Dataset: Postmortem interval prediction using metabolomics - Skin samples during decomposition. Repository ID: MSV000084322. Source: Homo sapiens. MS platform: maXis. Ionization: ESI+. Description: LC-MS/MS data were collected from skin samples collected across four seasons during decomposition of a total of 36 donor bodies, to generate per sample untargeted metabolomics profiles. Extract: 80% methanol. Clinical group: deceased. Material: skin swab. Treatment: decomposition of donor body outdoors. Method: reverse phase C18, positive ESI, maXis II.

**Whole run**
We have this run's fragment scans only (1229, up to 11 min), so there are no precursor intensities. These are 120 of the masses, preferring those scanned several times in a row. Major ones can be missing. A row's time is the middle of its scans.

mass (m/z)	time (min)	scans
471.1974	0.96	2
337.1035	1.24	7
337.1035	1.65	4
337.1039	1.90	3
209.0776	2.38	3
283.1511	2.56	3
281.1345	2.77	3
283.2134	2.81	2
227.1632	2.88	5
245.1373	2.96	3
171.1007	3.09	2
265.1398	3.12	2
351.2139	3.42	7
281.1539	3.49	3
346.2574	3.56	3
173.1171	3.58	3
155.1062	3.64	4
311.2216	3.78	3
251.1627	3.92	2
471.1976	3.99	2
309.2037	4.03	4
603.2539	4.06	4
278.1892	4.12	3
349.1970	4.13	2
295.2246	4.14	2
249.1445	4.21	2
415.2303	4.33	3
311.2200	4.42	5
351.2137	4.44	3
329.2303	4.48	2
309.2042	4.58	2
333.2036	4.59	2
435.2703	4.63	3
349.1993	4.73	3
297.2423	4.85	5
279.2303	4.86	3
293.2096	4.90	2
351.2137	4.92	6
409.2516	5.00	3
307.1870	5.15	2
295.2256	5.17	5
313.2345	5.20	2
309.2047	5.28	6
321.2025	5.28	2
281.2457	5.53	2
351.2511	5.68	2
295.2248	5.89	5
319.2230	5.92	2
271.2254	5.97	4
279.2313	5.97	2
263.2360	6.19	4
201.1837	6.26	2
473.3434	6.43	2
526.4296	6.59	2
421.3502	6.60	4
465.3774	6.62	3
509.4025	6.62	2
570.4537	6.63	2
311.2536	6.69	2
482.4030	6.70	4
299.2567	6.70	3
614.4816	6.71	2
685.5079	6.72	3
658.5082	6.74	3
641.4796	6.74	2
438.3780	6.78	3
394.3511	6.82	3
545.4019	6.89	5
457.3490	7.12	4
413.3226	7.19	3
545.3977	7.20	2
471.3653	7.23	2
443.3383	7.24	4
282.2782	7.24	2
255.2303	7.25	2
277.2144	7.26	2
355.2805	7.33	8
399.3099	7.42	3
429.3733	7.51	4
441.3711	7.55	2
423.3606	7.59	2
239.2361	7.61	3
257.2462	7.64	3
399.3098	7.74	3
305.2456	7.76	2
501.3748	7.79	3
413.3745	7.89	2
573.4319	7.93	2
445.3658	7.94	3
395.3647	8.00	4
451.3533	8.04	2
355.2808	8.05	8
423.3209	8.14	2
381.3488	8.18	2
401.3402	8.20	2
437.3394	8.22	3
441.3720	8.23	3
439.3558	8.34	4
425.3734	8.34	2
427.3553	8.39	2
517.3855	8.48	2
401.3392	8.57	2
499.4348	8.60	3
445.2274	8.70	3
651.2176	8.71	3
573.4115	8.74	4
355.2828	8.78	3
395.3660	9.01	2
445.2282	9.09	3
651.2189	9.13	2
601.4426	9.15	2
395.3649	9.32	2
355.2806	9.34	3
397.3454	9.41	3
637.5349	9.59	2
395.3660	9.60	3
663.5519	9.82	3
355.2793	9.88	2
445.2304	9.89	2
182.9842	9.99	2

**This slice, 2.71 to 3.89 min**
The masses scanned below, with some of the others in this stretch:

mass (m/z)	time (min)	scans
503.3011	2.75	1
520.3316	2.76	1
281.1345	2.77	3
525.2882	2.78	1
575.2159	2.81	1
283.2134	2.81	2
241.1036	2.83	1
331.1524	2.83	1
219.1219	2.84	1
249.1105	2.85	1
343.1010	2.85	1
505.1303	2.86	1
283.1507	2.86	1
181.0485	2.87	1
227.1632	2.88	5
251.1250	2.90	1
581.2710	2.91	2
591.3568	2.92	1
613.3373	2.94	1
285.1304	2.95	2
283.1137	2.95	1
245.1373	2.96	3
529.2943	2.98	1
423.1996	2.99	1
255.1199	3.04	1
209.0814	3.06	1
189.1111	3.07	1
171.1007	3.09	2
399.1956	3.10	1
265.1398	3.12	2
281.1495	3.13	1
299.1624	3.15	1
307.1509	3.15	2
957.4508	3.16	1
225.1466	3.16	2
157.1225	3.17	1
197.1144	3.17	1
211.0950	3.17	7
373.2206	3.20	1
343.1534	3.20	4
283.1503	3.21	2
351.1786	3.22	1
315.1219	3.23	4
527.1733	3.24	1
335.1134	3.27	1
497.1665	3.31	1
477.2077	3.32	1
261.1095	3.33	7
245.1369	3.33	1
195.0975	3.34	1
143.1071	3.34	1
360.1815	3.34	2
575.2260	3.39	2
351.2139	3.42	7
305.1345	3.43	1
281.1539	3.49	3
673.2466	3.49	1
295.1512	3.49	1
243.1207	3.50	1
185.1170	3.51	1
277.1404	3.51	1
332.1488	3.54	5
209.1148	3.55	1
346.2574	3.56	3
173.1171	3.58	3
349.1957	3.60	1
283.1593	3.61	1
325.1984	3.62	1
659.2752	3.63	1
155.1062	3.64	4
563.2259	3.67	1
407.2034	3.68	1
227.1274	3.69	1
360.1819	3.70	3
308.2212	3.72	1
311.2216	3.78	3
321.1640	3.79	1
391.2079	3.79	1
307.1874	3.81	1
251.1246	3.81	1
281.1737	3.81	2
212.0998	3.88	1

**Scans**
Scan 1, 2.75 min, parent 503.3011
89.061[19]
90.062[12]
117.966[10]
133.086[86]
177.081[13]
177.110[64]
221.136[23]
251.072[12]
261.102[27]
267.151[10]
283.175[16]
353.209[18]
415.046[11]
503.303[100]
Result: Likely undecaethylene glycol, OCCOCCOCCOCCOCCOCCOCCOCCOCCOCCOCCO (C22H46O12, [M+H]+).

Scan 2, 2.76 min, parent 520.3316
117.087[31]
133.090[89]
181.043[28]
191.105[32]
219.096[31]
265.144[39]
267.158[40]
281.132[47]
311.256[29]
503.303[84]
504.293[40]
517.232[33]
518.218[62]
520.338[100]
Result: Appears at about the same time as scan 1, and the two masses fit one molecule, C22H46O12, as [M+H]+ there and [M+NH4]+ here. That would make the ion C22H50NO12+.

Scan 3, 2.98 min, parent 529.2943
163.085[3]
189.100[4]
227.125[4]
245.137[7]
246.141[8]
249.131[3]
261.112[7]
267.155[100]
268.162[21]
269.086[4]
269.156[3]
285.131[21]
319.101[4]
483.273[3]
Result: Ranked ion formulas (unconfirmed): C26H45N2O7S+ 0.10. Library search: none.

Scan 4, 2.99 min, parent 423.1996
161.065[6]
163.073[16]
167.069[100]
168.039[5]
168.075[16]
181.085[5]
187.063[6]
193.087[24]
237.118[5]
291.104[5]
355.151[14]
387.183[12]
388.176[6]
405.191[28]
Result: Tentatively 5,5'-Dimethoxysecoisolariciresinol, COc1cc(CC(CO)C(CO)Cc2cc(OC)c(O)c(OC)c2)cc(OC)c1O (C22H30O8, [M+H]+). Class: Dibenzylbutane lignans.
Peaks:
- 167.069: C9H11O3+
- 181.085: C10H13O3+
- 193.087: C11H13O3+
- 291.104: C19H15O3+
- 355.151: C21H23O5+
- 387.183: C22H27O6+ loss of 2 H2O
- 405.191: C22H29O7+ loss of H2O
Structure candidates for C22H30O8 [M+H]+, most likely first:
- 0.55 5,5'-Dimethoxysecoisolariciresinol, COc1cc(CC(CO)C(CO)Cc2cc(OC)c(O)c(OC)c2)cc(OC)c1O
- 0.45 something else

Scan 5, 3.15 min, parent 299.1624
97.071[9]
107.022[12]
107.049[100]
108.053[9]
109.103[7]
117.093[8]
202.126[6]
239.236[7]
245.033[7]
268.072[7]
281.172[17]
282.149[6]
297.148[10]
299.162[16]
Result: Ion formula probably C19H23O3+.
Peaks:
- 107.049: C7H7O+
- 117.093: C6H13O2+
- 299.162: C19H23O3+ precursor

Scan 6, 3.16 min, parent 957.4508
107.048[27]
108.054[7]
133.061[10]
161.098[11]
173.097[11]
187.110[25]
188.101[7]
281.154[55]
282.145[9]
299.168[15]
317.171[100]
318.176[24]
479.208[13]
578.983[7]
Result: Ion formula C50H69O18+; adduct and structure open. A better scan would help confirm this.
Peaks:
- 107.048: C7H7O+
- 161.098: C11H13O+
- 173.097: C12H13O+
- 187.110: C13H15O+
- 281.154: C19H21O2+
Structure candidates for C25H34O9 [2M+H]+, most likely first:
- 0.25 OCC1OC(OC(CCc2ccc(O)cc2)CC(O)CCc2ccc(O)cc2)C(O)C(O)C1O
- 0.75 something else

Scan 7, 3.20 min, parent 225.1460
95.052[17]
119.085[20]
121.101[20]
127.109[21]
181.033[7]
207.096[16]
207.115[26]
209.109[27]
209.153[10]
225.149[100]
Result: Ion formula probably C13H21O3+. A better scan would help confirm this.

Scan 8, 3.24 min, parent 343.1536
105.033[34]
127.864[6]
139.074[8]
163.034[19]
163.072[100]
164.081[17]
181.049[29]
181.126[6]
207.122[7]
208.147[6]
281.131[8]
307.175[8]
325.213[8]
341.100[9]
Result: Ion formula C20H23O5+; adduct and structure open. Some main peaks are unassigned, so the spectrum may be mixed.

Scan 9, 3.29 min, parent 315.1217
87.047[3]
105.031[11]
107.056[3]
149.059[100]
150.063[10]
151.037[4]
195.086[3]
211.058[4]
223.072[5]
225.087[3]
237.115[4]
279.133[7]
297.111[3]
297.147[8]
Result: Ion formula probably C18H19O5+.
Peaks:
- 149.059: C9H9O2+
Structure candidates for C18H18O5 [M+H]+, most likely first:
- 0.41 Diethylene glycol dibenzoate, O=C(OCCOCCOC(=O)c1ccccc1)c1ccccc1
- 0.59 something else

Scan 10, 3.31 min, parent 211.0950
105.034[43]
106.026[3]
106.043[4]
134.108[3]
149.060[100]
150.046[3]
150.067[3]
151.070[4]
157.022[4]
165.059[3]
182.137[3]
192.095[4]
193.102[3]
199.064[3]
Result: Likely 2-(2-Hydroxyethoxy)ethyl benzoate, O=C(OCCOCCO)c1ccccc1 (C11H14O4, [M+H]+). Class: Benzene and substituted derivatives.
Peaks:
- 105.034: C7H5O+ benzoyl
- 149.060: C9H9O2+ (*CCOC(=O)c1ccccc1)
Structure candidates for C11H14O4 [M+H]+, most likely first:
- 0.73 2-(2-Hydroxyethoxy)ethyl benzoate, O=C(OCCOCCO)c1ccccc1
- 0.27 something else

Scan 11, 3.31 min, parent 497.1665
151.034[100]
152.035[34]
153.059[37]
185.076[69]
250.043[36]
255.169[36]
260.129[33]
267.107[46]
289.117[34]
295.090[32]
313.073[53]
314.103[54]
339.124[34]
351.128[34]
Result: Ion formula probably C23H29O12+. A better scan would help confirm this. Some main peaks are unassigned, so the spectrum may be mixed.

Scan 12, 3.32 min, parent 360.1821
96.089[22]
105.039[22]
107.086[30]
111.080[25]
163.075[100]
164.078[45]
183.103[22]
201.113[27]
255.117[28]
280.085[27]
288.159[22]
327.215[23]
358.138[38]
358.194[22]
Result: Ion formula probably C20H26NO5+. A better scan would help confirm this. Some main peaks are unassigned, so the spectrum may be mixed.

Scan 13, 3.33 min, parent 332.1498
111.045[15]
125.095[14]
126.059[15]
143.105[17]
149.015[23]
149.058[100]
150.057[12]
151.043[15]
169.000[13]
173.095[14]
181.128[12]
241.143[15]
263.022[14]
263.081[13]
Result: Ion C18H22NO5+, likely [M+NH4]+ of C18H18O5; structure open. A better scan would help confirm this.
Peaks:
- 111.045: C6H7O2+
- 125.095: C8H13O+
- 143.105: C8H15O2+
- 149.058: C9H9O2+
- 173.095: C12H13O+
Structure candidates for C18H18O5 [M+NH4]+, most likely first:
- 0.32 Diethylene glycol dibenzoate, O=C(OCCOCCOC(=O)c1ccccc1)c1ccccc1
- 0.68 something else

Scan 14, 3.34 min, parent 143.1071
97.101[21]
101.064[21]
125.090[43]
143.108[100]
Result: Ion formula probably C8H15O2+.

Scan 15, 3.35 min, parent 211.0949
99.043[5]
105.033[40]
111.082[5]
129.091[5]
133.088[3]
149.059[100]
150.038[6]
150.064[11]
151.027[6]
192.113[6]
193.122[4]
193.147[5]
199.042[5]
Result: Likely 2-(2-Hydroxyethoxy)ethyl benzoate, O=C(OCCOCCO)c1ccccc1 (C11H14O4, [M+H]+). Class: Benzene and substituted derivatives.
Peaks:
- 99.043: C5H7O2+
- 105.033: C7H5O+ benzoyl
- 111.082: C7H11O+
- 129.091: C7H13O2+ loss of C4H2O2
- 149.059: C9H9O2+ (*CCOC(=O)c1ccccc1)
Structure candidates for C11H14O4 [M+H]+, most likely first:
- 0.73 2-(2-Hydroxyethoxy)ethyl benzoate, O=C(OCCOCCO)c1ccccc1
- 0.27 something else

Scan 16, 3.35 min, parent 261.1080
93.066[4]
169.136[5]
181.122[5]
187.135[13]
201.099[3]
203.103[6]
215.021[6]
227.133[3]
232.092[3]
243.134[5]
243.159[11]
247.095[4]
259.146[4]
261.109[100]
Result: Ion formula probably C13H18NaO4+. Another ion of the same compound would help confirm this.

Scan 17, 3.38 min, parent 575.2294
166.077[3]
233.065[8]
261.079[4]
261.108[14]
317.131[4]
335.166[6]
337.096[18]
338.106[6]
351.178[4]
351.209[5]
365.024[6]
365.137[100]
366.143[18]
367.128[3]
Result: Ion formula probably C31H36NaO9+. A better scan would help confirm this.
Peaks:
- 261.108: C13H18NaO4+
- 337.096: C16H17O8+
- 365.024: C17H10NaO8+

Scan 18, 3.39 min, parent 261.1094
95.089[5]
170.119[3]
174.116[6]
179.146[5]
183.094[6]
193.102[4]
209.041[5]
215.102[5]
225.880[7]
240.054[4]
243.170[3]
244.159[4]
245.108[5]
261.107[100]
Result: Ion formula probably C13H18NaO4+. Another ion of the same compound would help confirm this.

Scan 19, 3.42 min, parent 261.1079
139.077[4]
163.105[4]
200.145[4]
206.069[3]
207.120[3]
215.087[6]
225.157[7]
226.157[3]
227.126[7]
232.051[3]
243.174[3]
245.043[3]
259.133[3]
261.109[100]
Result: Ion formula probably C13H18NaO4+. Another ion of the same compound would help confirm this.

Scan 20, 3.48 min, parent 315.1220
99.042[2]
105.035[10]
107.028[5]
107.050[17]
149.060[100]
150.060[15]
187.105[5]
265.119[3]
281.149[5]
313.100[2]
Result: Likely Diethylene glycol dibenzoate, O=C(OCCOCCOC(=O)c1ccccc1)c1ccccc1 (C18H18O5, [M+H]+). A better scan would help confirm this.
Peaks:
- 105.035: C7H5O+ benzoyl
- 107.050: C7H7O+ (*C(=O)c1ccccc1)
- 149.060: C9H9O2+ (*CCOC(=O)c1ccccc1)
Structure candidates for C18H18O5 [M+H]+, most likely first:
- 0.86 Diethylene glycol dibenzoate, O=C(OCCOCCOC(=O)c1ccccc1)c1ccccc1
- 0.14 something else

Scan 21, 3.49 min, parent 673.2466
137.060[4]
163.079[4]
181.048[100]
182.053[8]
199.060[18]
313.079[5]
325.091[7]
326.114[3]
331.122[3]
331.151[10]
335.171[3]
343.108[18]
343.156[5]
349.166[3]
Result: Ion formula probably C34H41O14+. Class: Tannins.
Peaks:
- 137.060: C8H9O2+
- 181.048: C9H9O4+
- 199.060: C9H11O5+
- 313.079: C10H17O11+
- 325.091: C15H17O8+
- 343.108: C26H15O+
- 343.156: C20H23O5+

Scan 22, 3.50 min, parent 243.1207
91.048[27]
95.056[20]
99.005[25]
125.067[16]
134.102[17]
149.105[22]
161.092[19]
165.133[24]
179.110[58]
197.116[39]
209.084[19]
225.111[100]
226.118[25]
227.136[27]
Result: Ion formula probably C12H19O5+. Some main peaks are unassigned, so the spectrum may be mixed.

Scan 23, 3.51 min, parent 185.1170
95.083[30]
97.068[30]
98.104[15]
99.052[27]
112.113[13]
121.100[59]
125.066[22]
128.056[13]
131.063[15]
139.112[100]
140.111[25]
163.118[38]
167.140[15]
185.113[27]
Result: Ion C10H17O3+, likely [M+H]+ of C10H16O3; structure open. Some main peaks are unassigned, so the spectrum may be mixed.

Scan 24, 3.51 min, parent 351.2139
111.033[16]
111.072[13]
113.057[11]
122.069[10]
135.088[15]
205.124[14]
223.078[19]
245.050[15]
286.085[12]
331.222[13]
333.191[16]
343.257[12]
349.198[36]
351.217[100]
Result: Ion formula probably C18H32NaO5+. Another ion of the same compound would help confirm this.

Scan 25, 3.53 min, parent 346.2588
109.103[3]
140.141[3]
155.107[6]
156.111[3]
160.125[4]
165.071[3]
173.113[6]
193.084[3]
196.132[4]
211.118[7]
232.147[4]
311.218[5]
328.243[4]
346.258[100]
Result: Ion formula probably C18H36NO5+. A better scan would help confirm this.

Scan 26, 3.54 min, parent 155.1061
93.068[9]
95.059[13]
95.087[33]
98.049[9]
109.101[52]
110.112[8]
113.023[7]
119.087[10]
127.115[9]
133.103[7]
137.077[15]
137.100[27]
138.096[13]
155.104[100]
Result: Losses from the precursor: CH2O2 to 109.101, C2H4O2 to 95.087. Fragments with one fitting formula: 95.087 C7H11+. No confident formula. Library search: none.

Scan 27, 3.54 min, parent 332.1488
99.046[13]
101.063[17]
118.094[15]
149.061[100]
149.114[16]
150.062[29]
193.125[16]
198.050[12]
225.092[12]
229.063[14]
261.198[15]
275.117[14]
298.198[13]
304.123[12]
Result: Ion formula probably C18H22NO5+. A better scan would help confirm this. Some main peaks are unassigned, so the spectrum may be mixed.

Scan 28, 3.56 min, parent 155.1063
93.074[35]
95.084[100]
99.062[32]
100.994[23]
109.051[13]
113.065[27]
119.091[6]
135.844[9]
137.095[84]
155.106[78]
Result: Ion C9H15O2+, likely [M+H]+ of C9H14O2; structure open.
Peaks:
- 95.084: C7H11+ loss of C2H4O2
- 137.095: C9H13O+ loss of H2O
- 155.106: C9H15O2+ precursor
Structure candidates for C9H14O2 [M+H]+, most likely first:
- 0.13 Godecke, O=C1CC2(CCCCC2)CO1
- 0.05 2-[(1R,6S)-6-methylcyclohex-2-en-1-yl]acetic acid, CC1CCC=CC1CC(=O)O
- 0.82 something else

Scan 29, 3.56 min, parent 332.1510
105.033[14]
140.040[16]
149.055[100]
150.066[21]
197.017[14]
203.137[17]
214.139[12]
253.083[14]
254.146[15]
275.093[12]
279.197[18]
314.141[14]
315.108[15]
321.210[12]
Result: Ion formula C18H22NO5+; adduct and structure open. A better scan would help confirm this. Some main peaks are unassigned, so the spectrum may be mixed.

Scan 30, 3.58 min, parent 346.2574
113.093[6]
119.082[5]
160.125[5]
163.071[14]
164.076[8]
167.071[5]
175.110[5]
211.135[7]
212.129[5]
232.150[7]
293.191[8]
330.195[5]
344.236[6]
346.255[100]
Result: Ion formula probably C18H36NO5+. A better scan would help confirm this.

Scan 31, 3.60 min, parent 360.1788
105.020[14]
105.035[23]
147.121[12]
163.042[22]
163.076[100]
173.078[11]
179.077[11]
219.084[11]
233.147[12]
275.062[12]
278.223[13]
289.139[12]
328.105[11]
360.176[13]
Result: Ion formula probably C20H26NO5+.

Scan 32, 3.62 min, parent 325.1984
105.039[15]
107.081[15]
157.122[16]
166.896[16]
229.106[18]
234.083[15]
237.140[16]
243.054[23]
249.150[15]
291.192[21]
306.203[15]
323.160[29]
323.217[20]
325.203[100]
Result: Ion formula probably C18H29O5+. A better scan would help confirm this. Some main peaks are unassigned, so the spectrum may be mixed.

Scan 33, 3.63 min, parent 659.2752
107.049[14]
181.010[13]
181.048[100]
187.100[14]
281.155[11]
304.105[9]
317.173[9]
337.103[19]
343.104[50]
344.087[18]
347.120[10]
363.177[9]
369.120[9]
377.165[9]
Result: Ion C34H43O13+, likely [M+H]+ of C34H42O13; structure open. A better scan would help confirm this.
Peaks:
- 107.049: C7H7O+
- 181.048: C9H9O4+
- 281.155: C19H21O2+
- 317.173: C19H25O4+
- 343.104: C15H19O9+
- 347.120: C11H23O12+
- 363.177: C20H27O6+
- 369.120: C17H21O9+
- 377.165: C13H29O12+
Structure candidates for C34H42O13 [M+H]+, most likely first:
- 0.11 COc1cc(C(=O)OCC2OC(OC(CCc3ccc(O)cc3)CC(O)CCc3ccc(O)cc3)C(O)C(O)C2O)cc(OC)c1O (in silico)
- 0.89 something else

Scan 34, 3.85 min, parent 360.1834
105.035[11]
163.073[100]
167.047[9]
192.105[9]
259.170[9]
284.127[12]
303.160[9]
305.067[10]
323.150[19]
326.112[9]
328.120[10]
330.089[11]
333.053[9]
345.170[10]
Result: Ion formula C20H26NO5+; adduct and structure open. A better scan would help confirm this. Some main peaks are unassigned, so the spectrum may be mixed.

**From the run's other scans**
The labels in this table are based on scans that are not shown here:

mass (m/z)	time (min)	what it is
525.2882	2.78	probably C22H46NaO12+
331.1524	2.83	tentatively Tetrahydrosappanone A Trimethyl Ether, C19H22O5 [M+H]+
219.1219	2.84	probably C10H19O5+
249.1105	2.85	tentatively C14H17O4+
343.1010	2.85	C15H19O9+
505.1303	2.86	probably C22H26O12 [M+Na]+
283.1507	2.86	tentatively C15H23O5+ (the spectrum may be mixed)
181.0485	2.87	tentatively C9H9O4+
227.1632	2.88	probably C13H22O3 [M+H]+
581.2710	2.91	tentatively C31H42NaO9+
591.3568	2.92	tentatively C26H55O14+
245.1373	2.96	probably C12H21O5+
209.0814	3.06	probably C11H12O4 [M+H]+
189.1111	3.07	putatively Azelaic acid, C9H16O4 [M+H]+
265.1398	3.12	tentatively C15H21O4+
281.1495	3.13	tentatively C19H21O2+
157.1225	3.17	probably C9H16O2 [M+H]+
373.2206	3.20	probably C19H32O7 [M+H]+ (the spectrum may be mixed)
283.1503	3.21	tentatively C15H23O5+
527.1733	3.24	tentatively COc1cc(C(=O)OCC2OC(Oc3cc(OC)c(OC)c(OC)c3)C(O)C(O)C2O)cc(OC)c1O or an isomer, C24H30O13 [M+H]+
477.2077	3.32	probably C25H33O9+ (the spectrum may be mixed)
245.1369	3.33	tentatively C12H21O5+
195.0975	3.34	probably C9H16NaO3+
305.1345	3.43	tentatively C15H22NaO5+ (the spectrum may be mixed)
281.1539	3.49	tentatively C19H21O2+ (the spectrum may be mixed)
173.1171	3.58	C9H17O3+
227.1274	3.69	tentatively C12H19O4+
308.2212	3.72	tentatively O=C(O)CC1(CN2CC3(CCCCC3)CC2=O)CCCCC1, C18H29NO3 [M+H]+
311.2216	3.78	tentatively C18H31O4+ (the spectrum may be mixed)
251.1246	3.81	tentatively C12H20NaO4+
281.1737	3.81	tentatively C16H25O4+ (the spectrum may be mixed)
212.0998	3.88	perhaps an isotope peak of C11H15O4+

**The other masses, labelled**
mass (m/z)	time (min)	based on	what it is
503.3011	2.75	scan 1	likely undecaethylene glycol, C22H46O12 [M+H]+, usually a lab contaminant
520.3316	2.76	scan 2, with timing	probably [M+NH4]+ of the molecule that gives 503.3011 (likely undecaethylene glycol), usually a lab contaminant
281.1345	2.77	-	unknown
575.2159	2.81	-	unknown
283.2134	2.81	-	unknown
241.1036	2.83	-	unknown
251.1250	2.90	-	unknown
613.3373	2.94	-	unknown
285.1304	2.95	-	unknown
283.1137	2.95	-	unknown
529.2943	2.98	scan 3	unknown
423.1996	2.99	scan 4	tentatively 5,5'-Dimethoxysecoisolariciresinol, C22H30O8 [M+H]+
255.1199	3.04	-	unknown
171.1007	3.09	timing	probably [M+H-H2O]+ of the molecule that gives 189.1111 (putatively Azelaic acid)
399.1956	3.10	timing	probably [2M+Na]+ of the molecule that gives 189.1111 (putatively Azelaic acid)
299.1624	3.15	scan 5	tentatively C19H23O3+
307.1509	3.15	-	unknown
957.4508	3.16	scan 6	probably C50H69O18+
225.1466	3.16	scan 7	tentatively C13H21O3+
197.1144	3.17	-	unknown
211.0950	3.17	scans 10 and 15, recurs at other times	likely 2-(2-Hydroxyethoxy)ethyl benzoate, C11H14O4 [M+H]+, usually a lab contaminant (perhaps background, or a peak's tail)
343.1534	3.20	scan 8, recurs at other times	probably C20H23O5+ (the spectrum may be mixed) (perhaps background, or a peak's tail)
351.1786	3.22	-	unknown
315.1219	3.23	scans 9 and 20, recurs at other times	likely Diethylene glycol dibenzoate, C18H18O5 [M+H]+, usually a lab contaminant (perhaps background, or a peak's tail)
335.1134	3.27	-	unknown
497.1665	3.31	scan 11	tentatively C23H29O12+ (the spectrum may be mixed)
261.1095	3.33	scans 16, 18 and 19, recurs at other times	tentatively C13H18NaO4+ (perhaps background, or a peak's tail)
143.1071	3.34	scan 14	tentatively C8H15O2+
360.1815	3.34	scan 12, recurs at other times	tentatively C20H26NO5+ (the spectrum may be mixed) (perhaps background, or a peak's tail)
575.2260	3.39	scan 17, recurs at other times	tentatively C31H36NaO9+ (perhaps background, or a peak's tail)
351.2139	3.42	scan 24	tentatively C18H32NaO5+
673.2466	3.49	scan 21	tentatively C34H41O14+
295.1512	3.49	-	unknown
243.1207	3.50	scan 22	tentatively C12H19O5+ (the spectrum may be mixed)
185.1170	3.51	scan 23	probably C10H16O3 [M+H]+ (the spectrum may be mixed)
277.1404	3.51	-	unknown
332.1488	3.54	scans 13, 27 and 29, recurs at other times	probably C18H18O5 [M+NH4]+ (perhaps background, or a peak's tail)
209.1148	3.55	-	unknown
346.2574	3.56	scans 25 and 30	tentatively C18H36NO5+
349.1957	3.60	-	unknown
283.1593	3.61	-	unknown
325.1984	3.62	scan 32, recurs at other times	tentatively C18H29O5+ (the spectrum may be mixed) (perhaps background, or a peak's tail)
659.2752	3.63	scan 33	probably C34H42O13 [M+H]+
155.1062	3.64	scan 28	probably C9H14O2 [M+H]+
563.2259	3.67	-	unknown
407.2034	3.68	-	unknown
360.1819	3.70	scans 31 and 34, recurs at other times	tentatively C20H26NO5+ (perhaps background, or a peak's tail)
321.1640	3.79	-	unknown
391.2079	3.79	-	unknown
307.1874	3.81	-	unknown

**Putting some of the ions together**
- At 2.75 min, 2 masses probably come from one molecule, likely undecaethylene glycol (C22H46O12), usually a lab contaminant: 503.3011 [M+H]+ and 520.3316 [M+NH4]+.
- At 3.07 min, 3 masses probably come from one molecule, putatively Azelaic acid (C9H16O4): 189.1111 [M+H]+, 171.1007 [M+H-H2O]+ and 399.1956 [2M+Na]+.